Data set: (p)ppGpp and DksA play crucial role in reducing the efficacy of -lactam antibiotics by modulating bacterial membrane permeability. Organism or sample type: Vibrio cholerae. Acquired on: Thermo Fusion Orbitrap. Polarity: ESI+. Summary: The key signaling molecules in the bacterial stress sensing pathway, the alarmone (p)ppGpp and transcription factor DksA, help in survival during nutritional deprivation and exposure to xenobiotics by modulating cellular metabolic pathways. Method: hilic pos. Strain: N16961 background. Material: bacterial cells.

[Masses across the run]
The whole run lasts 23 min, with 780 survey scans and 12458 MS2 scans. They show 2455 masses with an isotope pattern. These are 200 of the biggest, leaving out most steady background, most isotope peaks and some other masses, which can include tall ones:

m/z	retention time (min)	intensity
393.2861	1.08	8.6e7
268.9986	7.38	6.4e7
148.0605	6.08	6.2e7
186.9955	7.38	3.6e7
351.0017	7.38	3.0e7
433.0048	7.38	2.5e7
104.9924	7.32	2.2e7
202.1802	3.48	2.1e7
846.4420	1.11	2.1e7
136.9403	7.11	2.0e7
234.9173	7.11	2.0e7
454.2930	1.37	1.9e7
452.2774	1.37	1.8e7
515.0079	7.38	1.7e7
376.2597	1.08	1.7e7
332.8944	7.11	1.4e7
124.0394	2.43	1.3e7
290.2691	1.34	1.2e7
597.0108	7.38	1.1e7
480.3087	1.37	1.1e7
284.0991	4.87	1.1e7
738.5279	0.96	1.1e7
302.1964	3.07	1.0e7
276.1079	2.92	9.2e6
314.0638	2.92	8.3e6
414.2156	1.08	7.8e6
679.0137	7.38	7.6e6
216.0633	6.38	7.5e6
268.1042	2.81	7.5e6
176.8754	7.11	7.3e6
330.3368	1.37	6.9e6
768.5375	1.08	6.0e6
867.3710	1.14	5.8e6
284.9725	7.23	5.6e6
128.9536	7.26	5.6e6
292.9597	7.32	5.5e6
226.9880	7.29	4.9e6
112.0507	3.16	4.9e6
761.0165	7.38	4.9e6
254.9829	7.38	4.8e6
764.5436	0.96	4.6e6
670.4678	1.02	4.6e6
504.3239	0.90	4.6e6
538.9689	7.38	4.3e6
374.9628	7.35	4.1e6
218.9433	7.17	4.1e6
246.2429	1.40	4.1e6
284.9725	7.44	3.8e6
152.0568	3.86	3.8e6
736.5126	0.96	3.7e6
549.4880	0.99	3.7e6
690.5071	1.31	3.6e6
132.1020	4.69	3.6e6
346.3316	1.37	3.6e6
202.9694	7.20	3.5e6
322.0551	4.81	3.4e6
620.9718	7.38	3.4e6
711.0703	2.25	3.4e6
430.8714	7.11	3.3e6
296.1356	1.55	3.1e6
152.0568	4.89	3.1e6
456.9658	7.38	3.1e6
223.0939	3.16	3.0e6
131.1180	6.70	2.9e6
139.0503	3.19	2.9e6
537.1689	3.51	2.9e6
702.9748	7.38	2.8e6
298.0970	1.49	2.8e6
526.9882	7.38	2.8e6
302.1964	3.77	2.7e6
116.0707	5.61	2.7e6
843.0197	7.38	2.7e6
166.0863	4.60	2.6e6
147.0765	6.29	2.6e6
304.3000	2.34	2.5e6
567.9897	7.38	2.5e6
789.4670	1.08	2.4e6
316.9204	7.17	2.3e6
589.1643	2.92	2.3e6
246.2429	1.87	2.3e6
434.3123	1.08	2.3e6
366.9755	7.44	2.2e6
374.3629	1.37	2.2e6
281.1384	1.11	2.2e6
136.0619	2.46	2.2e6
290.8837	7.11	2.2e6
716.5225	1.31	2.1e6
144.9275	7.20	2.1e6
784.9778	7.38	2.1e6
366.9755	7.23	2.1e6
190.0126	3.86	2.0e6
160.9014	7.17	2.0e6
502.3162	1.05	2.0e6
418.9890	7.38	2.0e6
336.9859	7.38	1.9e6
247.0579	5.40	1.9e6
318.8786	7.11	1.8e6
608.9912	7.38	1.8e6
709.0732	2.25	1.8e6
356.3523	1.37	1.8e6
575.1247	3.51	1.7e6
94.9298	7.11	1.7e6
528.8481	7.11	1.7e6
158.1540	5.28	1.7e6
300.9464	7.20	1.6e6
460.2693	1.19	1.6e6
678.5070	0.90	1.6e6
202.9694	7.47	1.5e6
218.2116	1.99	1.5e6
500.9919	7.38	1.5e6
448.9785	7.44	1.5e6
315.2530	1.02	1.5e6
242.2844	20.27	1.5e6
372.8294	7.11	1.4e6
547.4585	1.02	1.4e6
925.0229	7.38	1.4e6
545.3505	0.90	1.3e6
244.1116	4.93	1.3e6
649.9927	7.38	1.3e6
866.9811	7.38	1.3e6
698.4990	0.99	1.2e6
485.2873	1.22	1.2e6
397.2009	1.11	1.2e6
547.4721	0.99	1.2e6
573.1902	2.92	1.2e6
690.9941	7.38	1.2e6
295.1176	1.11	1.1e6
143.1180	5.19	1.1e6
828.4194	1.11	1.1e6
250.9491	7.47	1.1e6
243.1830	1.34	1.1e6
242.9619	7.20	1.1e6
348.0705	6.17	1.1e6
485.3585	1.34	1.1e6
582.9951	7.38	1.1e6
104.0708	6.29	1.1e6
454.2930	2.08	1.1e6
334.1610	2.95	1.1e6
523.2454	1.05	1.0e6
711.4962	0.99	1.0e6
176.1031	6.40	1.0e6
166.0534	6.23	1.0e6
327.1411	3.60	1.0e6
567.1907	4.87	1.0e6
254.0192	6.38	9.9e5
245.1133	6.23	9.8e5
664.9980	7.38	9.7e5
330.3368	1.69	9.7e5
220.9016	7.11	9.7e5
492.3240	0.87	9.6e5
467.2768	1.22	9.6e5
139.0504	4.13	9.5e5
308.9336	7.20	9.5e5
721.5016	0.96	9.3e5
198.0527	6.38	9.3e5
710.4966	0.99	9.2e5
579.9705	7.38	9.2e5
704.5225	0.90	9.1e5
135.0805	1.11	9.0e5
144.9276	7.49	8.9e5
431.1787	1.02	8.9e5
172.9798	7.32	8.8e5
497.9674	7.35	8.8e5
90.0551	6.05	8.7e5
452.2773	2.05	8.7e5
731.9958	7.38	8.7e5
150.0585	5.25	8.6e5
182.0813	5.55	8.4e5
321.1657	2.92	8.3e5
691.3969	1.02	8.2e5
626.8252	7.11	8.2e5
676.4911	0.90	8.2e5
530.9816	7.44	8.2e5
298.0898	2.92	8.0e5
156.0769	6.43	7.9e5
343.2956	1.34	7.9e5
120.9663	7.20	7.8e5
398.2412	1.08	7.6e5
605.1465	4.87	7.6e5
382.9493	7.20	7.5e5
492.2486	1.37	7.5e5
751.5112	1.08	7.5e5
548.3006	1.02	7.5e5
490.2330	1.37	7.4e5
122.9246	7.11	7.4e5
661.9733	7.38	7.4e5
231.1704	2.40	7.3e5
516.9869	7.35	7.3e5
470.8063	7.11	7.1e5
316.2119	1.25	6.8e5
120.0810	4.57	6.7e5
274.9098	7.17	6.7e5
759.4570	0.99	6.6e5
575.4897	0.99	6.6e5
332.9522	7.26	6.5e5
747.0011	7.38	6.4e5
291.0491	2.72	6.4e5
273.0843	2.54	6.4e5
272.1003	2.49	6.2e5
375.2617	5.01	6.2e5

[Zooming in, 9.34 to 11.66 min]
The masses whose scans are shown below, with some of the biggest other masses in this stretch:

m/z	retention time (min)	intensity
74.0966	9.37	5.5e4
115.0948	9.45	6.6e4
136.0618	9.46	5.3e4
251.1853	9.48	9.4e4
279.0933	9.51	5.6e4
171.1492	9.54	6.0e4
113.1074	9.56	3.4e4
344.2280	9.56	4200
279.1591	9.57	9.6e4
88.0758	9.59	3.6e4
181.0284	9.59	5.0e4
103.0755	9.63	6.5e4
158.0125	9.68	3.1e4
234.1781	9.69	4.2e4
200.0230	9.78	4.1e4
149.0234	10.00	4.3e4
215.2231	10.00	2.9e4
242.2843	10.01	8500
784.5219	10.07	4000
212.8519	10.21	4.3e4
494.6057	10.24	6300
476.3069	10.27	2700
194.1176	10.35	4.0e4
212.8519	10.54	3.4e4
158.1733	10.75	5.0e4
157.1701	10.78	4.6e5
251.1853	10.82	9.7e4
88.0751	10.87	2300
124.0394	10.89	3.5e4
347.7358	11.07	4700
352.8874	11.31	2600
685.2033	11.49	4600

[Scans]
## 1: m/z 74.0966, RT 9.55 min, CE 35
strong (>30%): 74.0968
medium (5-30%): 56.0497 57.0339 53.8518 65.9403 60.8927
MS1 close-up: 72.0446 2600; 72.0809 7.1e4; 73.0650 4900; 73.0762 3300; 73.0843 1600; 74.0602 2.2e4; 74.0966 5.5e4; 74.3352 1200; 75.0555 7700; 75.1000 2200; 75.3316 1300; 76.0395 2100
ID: Best ion formula, uncertain: C4H12N+.

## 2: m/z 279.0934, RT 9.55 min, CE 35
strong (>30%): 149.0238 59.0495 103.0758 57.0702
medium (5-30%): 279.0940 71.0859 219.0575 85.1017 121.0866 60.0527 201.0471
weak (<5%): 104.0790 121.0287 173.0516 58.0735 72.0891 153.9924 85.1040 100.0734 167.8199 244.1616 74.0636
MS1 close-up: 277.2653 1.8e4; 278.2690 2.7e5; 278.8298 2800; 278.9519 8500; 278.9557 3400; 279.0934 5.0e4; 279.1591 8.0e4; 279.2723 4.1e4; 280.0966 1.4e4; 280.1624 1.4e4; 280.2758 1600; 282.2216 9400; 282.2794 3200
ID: Best ion formula, uncertain: C18H16OP+. Some main peaks are unassigned, so the spectrum may be mixed. The spectrum may be mixed.

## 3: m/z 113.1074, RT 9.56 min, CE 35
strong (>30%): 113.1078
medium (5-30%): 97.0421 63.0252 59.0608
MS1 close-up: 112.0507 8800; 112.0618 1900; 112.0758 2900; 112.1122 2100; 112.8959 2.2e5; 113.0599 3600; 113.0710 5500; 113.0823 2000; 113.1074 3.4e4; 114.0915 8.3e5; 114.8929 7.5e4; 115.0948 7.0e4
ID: C6H13N2+; most likely C6H12N2 as [M+H]+. No structure assigned. The spectrum may be mixed.

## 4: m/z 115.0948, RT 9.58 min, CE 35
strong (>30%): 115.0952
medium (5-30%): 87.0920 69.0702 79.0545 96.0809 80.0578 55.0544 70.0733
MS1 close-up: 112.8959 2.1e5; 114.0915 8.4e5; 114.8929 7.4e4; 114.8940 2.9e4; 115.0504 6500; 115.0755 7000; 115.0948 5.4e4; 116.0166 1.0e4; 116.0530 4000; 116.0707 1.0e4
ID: The ion is C6H12NO+. The selected precursor is its M+1 isotope peak. The spectrum may be mixed.

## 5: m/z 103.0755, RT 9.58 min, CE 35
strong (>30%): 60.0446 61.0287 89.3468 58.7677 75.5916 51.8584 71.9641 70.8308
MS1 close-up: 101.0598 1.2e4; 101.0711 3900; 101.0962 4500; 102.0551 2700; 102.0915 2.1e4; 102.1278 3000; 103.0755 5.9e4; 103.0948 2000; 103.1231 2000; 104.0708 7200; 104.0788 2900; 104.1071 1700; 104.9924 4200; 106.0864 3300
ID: C5H11O2+; most likely C5H10O2 as [M+H]+. No structure assigned. Some main peaks are unassigned, so the spectrum may be mixed.

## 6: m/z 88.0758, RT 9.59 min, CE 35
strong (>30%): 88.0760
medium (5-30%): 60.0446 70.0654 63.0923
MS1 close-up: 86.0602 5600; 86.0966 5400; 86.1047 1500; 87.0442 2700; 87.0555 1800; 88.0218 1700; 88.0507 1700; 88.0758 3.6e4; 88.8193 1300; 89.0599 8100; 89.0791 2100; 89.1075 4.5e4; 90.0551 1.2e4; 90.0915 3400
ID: C4H10NO+; most likely C4H9NO as [M+H]+. No structure assigned.
Candidates for C4H9NO [M+H]+, with the chance of each: 1-methylazetidin-2-ol, CN1CCC1O: 0.26; N-ethylacetamide, CCNC(C)=O: 0.11; 3-methylazetidin-2-ol, CC1CNC1O: 0.09; other: 0.54
Peaks: 60.0446 C2H6NO+ loss of C2H4; 70.0654 C4H8N+ loss of H2O; 88.0760 C4H10NO+ (precursor)

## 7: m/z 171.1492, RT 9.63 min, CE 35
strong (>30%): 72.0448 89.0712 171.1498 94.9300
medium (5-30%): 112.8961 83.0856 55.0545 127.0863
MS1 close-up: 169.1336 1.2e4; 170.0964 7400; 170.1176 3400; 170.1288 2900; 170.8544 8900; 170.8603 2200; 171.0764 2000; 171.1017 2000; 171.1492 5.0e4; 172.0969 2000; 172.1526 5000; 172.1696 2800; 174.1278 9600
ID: Tentatively 3-Cyclohexyl-1,1-dimethylurea, CN(C)C(=O)NC1CCCCC1 (C9H18N2O, [M+H]+).
Candidates for C9H18N2O [M+H]+, with the chance of each: 3-Cyclohexyl-1,1-dimethylurea, CN(C)C(=O)NC1CCCCC1: 0.60; N,N,4,4,6-pentamethyl-5,6-dihydro-1,3-oxazin-2-amine, CC1CC(C)(C)N=C(N(C)C)O1: 0.05; other: 0.35
Peaks: 55.0545 C4H7+ loss of C5H12N2O; 72.0448 C3H6NO+ loss of C6H13N; 83.0856 C6H11+ loss of C3H8N2O; 89.0712 C3H9N2O+ loss of C6H10; 127.0863 C6H11N2O+ loss of C3H8; 171.1498 C9H19N2O+ (precursor)

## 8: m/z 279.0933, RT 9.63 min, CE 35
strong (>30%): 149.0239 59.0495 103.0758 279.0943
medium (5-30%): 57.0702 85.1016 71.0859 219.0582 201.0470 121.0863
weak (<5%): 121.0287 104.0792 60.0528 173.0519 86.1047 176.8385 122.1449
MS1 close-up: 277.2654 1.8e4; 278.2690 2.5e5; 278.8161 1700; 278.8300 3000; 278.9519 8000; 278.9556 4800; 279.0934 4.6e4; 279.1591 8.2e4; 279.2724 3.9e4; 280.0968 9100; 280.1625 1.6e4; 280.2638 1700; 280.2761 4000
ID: Best ion formula, uncertain: C18H16OP+. Some main peaks are unassigned, so the spectrum may be mixed. The spectrum may be mixed.

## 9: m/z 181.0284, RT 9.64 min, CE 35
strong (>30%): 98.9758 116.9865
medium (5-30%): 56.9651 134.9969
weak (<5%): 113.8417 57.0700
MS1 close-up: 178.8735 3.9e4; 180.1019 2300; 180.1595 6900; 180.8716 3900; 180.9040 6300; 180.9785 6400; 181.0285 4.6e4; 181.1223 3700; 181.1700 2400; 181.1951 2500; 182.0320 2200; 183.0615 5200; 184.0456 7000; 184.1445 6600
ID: Likely inorganic or metal-containing ion.

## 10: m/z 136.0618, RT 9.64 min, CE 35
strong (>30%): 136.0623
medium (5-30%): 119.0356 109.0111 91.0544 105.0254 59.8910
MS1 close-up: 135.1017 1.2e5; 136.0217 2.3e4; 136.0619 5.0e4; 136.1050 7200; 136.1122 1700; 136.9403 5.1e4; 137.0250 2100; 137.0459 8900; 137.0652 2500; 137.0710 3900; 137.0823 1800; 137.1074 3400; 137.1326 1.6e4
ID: The ion is C5H6N5+.

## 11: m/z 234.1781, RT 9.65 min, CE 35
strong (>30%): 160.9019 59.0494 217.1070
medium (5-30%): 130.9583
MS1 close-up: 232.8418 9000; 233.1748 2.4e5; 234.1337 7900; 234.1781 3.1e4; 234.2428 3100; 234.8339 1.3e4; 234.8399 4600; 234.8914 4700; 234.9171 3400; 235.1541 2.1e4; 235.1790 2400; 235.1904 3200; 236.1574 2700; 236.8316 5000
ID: Best ion formula, uncertain: C12H25O4+. The selected precursor is its M+1 isotope peak. The spectrum may be mixed.

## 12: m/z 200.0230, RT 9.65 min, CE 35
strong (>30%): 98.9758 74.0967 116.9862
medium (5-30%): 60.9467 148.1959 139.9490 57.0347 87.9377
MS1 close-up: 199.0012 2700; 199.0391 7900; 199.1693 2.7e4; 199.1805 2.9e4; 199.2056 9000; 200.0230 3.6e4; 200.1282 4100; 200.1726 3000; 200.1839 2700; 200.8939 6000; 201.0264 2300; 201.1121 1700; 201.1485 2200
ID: Likely inorganic or metal-containing ion. A better scan would help confirm this.

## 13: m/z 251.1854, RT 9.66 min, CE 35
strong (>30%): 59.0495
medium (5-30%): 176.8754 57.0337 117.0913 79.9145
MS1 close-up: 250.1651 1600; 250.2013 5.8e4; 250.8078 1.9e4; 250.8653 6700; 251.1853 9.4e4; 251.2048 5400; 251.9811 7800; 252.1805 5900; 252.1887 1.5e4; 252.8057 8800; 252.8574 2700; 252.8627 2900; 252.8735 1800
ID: Tentatively Tetrapropylene glycol, CC(O)COC(C)COC(C)COC(C)CO (C12H26O5, [M+H]+). Class: Organooxygen compounds.
Candidates for C12H26O5 [M+H]+, with the chance of each: Tetrapropylene glycol, CC(O)COC(C)COC(C)COC(C)CO: 0.53; CC(O)COC(C)COCC(C)OCC(C)O: 0.06; 1-[2-[2-(2-hydroxypropoxy)propoxy]propoxy]propan-2-ol, CC(O)COCC(C)OCC(C)OCC(C)O: 0.05; CC(O)COCC(C)OC(C)COCC(C)O: 0.05; 3-[3-[3-(3-hydroxypropoxy)propoxy]propoxy]propan-1-ol, OCCCOCCCOCCCOCCCO: 0.05; other: 0.26
Peaks: 57.0337 C3H5O+; 59.0495 C3H7O+ loss of C9H20O4; 117.0913 C6H13O2+ loss of C6H14O3

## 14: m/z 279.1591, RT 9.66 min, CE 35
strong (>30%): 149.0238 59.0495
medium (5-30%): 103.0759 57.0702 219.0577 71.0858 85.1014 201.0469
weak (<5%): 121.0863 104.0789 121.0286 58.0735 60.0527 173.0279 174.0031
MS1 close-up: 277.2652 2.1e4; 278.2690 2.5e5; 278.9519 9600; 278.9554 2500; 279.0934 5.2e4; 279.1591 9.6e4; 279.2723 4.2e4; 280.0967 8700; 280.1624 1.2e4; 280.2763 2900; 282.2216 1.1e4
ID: C16H23O4+; most likely C16H22O4 as [M+H]+. No structure assigned. Class: Benzene and substituted derivatives. The spectrum may be mixed.
Peaks: 57.0702 C4H9+; 59.0495 C3H7O+; 71.0858 C5H11+; 85.1014 C6H13+ loss of C10H10O4; 103.0759 C5H11O2+ loss of C11H12O2; 121.0863 C5H13O3+ loss of C11H10O; 149.0238 C8H5O3+ loss of C8H18O

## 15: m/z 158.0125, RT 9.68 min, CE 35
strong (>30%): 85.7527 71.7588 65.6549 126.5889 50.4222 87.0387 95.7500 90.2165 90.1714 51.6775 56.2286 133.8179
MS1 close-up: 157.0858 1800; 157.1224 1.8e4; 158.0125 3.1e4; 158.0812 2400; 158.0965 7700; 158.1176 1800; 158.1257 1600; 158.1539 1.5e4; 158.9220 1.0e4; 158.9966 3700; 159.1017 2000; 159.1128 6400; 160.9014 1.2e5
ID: Likely inorganic or metal-containing ion. A better scan would help confirm this.

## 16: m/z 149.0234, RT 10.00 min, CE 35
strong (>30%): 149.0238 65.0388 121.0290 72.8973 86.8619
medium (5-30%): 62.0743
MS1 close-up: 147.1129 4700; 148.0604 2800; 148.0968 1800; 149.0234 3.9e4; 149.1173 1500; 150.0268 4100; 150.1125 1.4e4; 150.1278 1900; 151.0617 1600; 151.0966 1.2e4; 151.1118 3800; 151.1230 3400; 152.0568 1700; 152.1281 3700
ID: The ion is C8H5O3+.
Peaks: 65.0388 C5H5+ loss of C3O3; 121.0290 C7H5O2+ loss of CO; 149.0238 C8H5O3+ (precursor)

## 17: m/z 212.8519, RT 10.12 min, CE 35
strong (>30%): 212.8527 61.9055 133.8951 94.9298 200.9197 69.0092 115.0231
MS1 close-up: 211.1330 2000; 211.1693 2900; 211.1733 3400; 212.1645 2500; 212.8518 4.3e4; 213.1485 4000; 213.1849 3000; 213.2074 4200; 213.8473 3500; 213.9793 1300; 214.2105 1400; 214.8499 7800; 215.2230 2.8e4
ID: Likely inorganic or metal-containing ion.

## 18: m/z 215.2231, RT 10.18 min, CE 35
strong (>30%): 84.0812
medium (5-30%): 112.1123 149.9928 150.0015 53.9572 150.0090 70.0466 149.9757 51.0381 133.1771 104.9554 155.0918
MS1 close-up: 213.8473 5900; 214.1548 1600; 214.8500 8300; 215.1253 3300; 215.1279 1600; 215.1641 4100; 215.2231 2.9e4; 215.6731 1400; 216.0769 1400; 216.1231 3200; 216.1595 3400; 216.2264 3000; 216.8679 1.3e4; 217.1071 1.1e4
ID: The ion is C11H27N4+. A better scan would help confirm this. Some main peaks are unassigned, so the spectrum may be mixed.

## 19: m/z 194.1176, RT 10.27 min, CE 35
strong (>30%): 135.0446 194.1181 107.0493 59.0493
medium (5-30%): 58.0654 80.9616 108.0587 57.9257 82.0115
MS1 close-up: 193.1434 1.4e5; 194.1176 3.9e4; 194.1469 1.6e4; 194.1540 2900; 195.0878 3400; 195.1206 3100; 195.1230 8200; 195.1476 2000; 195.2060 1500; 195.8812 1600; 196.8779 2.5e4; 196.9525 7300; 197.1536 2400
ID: The ion is C11H16NO2+.
Candidates for C11H16NO2 [M]+, with the chance of each: (4-carboxyphenyl)methyl-trimethylazanium, C[N+](C)(C)Cc1ccc(C(=O)O)cc1: 0.33; other: 0.67
Peaks: 58.0654 C3H8N+ loss of C8H8O2; 59.0493 C3H7O+ loss of C8H9NO; 107.0493 C7H7O+ loss of C4H9NO; 135.0446 C8H7O2+ loss of C3H9N; 194.1181 C11H16NO2+ (precursor)

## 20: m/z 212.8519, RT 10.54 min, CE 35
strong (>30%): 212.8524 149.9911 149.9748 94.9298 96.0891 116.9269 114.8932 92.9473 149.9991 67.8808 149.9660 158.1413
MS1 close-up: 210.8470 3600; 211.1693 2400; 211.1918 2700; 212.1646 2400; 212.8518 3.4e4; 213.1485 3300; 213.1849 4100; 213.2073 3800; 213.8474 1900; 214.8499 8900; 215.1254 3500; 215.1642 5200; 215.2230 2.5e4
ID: Likely inorganic or metal-containing ion.

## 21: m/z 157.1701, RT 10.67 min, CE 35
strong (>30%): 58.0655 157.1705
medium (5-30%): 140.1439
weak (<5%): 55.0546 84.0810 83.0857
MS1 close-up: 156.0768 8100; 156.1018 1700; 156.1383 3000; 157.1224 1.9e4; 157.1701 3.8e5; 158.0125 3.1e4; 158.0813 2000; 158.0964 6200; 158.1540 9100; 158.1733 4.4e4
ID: [M+H]+ of 4-Amino-2,2,6,6-tetramethylpyridine (C9H20N2); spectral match. C1C(N)CC(C)(C)NC1(C)C.
Peaks: 55.0546 C4H7+ loss of C5H14N2; 58.0655 C3H8N+ loss of C6H13N; 83.0857 C6H11+ loss of C3H10N2; 84.0810 C5H10N+ tetrahydropyridinium (piperidine type); 140.1439 C9H18N+ loss of NH3; 157.1705 C9H21N2+ (precursor)

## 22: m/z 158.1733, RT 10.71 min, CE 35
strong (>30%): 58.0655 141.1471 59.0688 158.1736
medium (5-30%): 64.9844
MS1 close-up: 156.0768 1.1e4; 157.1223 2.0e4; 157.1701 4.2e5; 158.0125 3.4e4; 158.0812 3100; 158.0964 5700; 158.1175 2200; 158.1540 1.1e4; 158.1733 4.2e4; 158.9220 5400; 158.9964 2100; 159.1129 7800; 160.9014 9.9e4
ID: Tentatively 4-Amino-2,2,6,6-tetramethylpyridine, CC1(C)CC(N)CC(C)(C)N1 (C9H20N2, [M+H]+). Class: Piperidines. The selected precursor is its M+1 isotope peak. The spectrum may be mixed.

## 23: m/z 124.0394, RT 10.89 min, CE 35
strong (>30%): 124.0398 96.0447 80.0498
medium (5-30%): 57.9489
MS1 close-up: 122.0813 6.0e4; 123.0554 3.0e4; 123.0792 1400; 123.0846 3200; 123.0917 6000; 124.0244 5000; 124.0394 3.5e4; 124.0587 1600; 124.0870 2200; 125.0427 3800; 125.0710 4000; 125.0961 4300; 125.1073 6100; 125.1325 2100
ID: C6H6NO2+; most likely C6H5NO2 as [M+H]+. No structure assigned.
Candidates for C6H5NO2 [M+H]+, with the chance of each: nicotinic acid, O=C(O)c1cccnc1: 0.48; Isonicotinic acid, O=C(O)c1ccncc1: 0.22; Picolinic acid, O=C(O)c1ccccn1: 0.05; other: 0.25
Peaks: 80.0498 C5H6N+ loss of CO2; 96.0447 C5H6NO+ loss of CO; 124.0398 C6H6NO2+ (precursor)

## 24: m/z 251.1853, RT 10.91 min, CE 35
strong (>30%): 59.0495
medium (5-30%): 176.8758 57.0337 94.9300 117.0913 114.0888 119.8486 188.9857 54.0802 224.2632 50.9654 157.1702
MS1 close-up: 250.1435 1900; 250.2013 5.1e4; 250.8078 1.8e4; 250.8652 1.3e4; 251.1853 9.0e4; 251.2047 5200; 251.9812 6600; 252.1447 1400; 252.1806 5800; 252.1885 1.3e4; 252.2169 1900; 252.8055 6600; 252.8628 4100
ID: The ion is C12H27O5+. This ion alone may not settle the call.
Peaks: 57.0337 C3H5O+; 59.0495 C3H7O+ loss of C9H20O4; 117.0913 C6H13O2+ loss of C6H14O3

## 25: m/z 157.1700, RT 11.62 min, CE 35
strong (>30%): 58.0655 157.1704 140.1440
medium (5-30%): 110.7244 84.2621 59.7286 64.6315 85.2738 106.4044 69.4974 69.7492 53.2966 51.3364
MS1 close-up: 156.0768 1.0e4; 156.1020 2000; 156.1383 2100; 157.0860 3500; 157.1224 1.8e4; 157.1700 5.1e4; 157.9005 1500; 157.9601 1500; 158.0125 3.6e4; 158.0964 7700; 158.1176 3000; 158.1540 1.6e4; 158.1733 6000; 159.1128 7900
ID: Tentatively 4-Amino-2,2,6,6-tetramethylpyridine, CC1(C)CC(N)CC(C)(C)N1 (C9H20N2, [M+H]+). Class: Piperidines.
Candidates for C9H20N2 [M+H]+, with the chance of each: 4-Amino-2,2,6,6-tetramethylpyridine, CC1(C)CC(N)CC(C)(C)N1: 0.66; other: 0.34
Peaks: 58.0655 C3H8N+ loss of C6H13N; 140.1440 C9H18N+ loss of NH3; 157.1704 C9H21N2+ (precursor)

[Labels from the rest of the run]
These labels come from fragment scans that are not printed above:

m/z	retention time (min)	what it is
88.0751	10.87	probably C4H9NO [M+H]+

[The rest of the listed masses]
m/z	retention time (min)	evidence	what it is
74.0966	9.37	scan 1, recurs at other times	tentatively C4H12N+ (perhaps background, or a peak's tail)
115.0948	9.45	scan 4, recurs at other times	perhaps an isotope peak of C6H12NO+ (perhaps background, or a peak's tail)
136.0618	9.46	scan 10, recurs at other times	probably C5H6N5+ (perhaps background, or a peak's tail)
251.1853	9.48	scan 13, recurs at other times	tentatively Tetrapropylene glycol, C12H26O5 [M+H]+, usually a lab contaminant (perhaps background, or a peak's tail)
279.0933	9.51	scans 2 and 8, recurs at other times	tentatively C18H16OP+ (the spectrum may be mixed) (perhaps background, or a peak's tail)
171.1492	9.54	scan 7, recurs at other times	tentatively 3-Cyclohexyl-1,1-dimethylurea, C9H18N2O [M+H]+ (perhaps background, or a peak's tail)
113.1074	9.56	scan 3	probably C6H12N2 [M+H]+ (the spectrum may be mixed)
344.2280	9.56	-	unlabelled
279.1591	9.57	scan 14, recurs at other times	probably C16H22O4 [M+H]+ (the spectrum may be mixed) (perhaps background, or a peak's tail)
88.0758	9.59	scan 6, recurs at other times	probably C4H9NO [M+H]+ (perhaps background, or a peak's tail)
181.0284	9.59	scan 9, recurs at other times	probably an inorganic or metal-containing ion (perhaps background, or a peak's tail)
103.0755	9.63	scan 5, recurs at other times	probably C5H10O2 [M+H]+ (the spectrum may be mixed) (perhaps background, or a peak's tail)
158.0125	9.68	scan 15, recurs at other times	probably an inorganic or metal-containing ion (perhaps background, or a peak's tail)
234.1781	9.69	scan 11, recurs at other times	perhaps an isotope peak of C12H25O4+ (perhaps background, or a peak's tail)
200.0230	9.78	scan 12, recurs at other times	probably an inorganic or metal-containing ion (perhaps background, or a peak's tail)
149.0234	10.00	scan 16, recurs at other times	C8H5O3+ (perhaps background, or a peak's tail)
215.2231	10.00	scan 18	probably C11H27N4+ (the spectrum may be mixed)
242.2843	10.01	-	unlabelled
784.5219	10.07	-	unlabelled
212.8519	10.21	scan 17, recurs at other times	probably an inorganic or metal-containing ion (perhaps background, or a peak's tail)
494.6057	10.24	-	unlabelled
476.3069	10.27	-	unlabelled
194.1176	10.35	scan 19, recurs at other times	C11H16NO2+ (perhaps background, or a peak's tail)
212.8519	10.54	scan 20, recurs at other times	probably an inorganic or metal-containing ion (perhaps background, or a peak's tail)
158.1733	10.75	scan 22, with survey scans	probably an isotope peak of 157.1701
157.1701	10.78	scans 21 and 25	putatively 4-Amino-2,2,6,6-tetramethylpyridine, C9H20N2 [M+H]+, usually a lab contaminant
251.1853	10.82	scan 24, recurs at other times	probably C12H27O5+ (perhaps background, or a peak's tail)
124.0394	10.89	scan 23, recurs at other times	probably C6H5NO2 [M+H]+ (perhaps background, or a peak's tail)
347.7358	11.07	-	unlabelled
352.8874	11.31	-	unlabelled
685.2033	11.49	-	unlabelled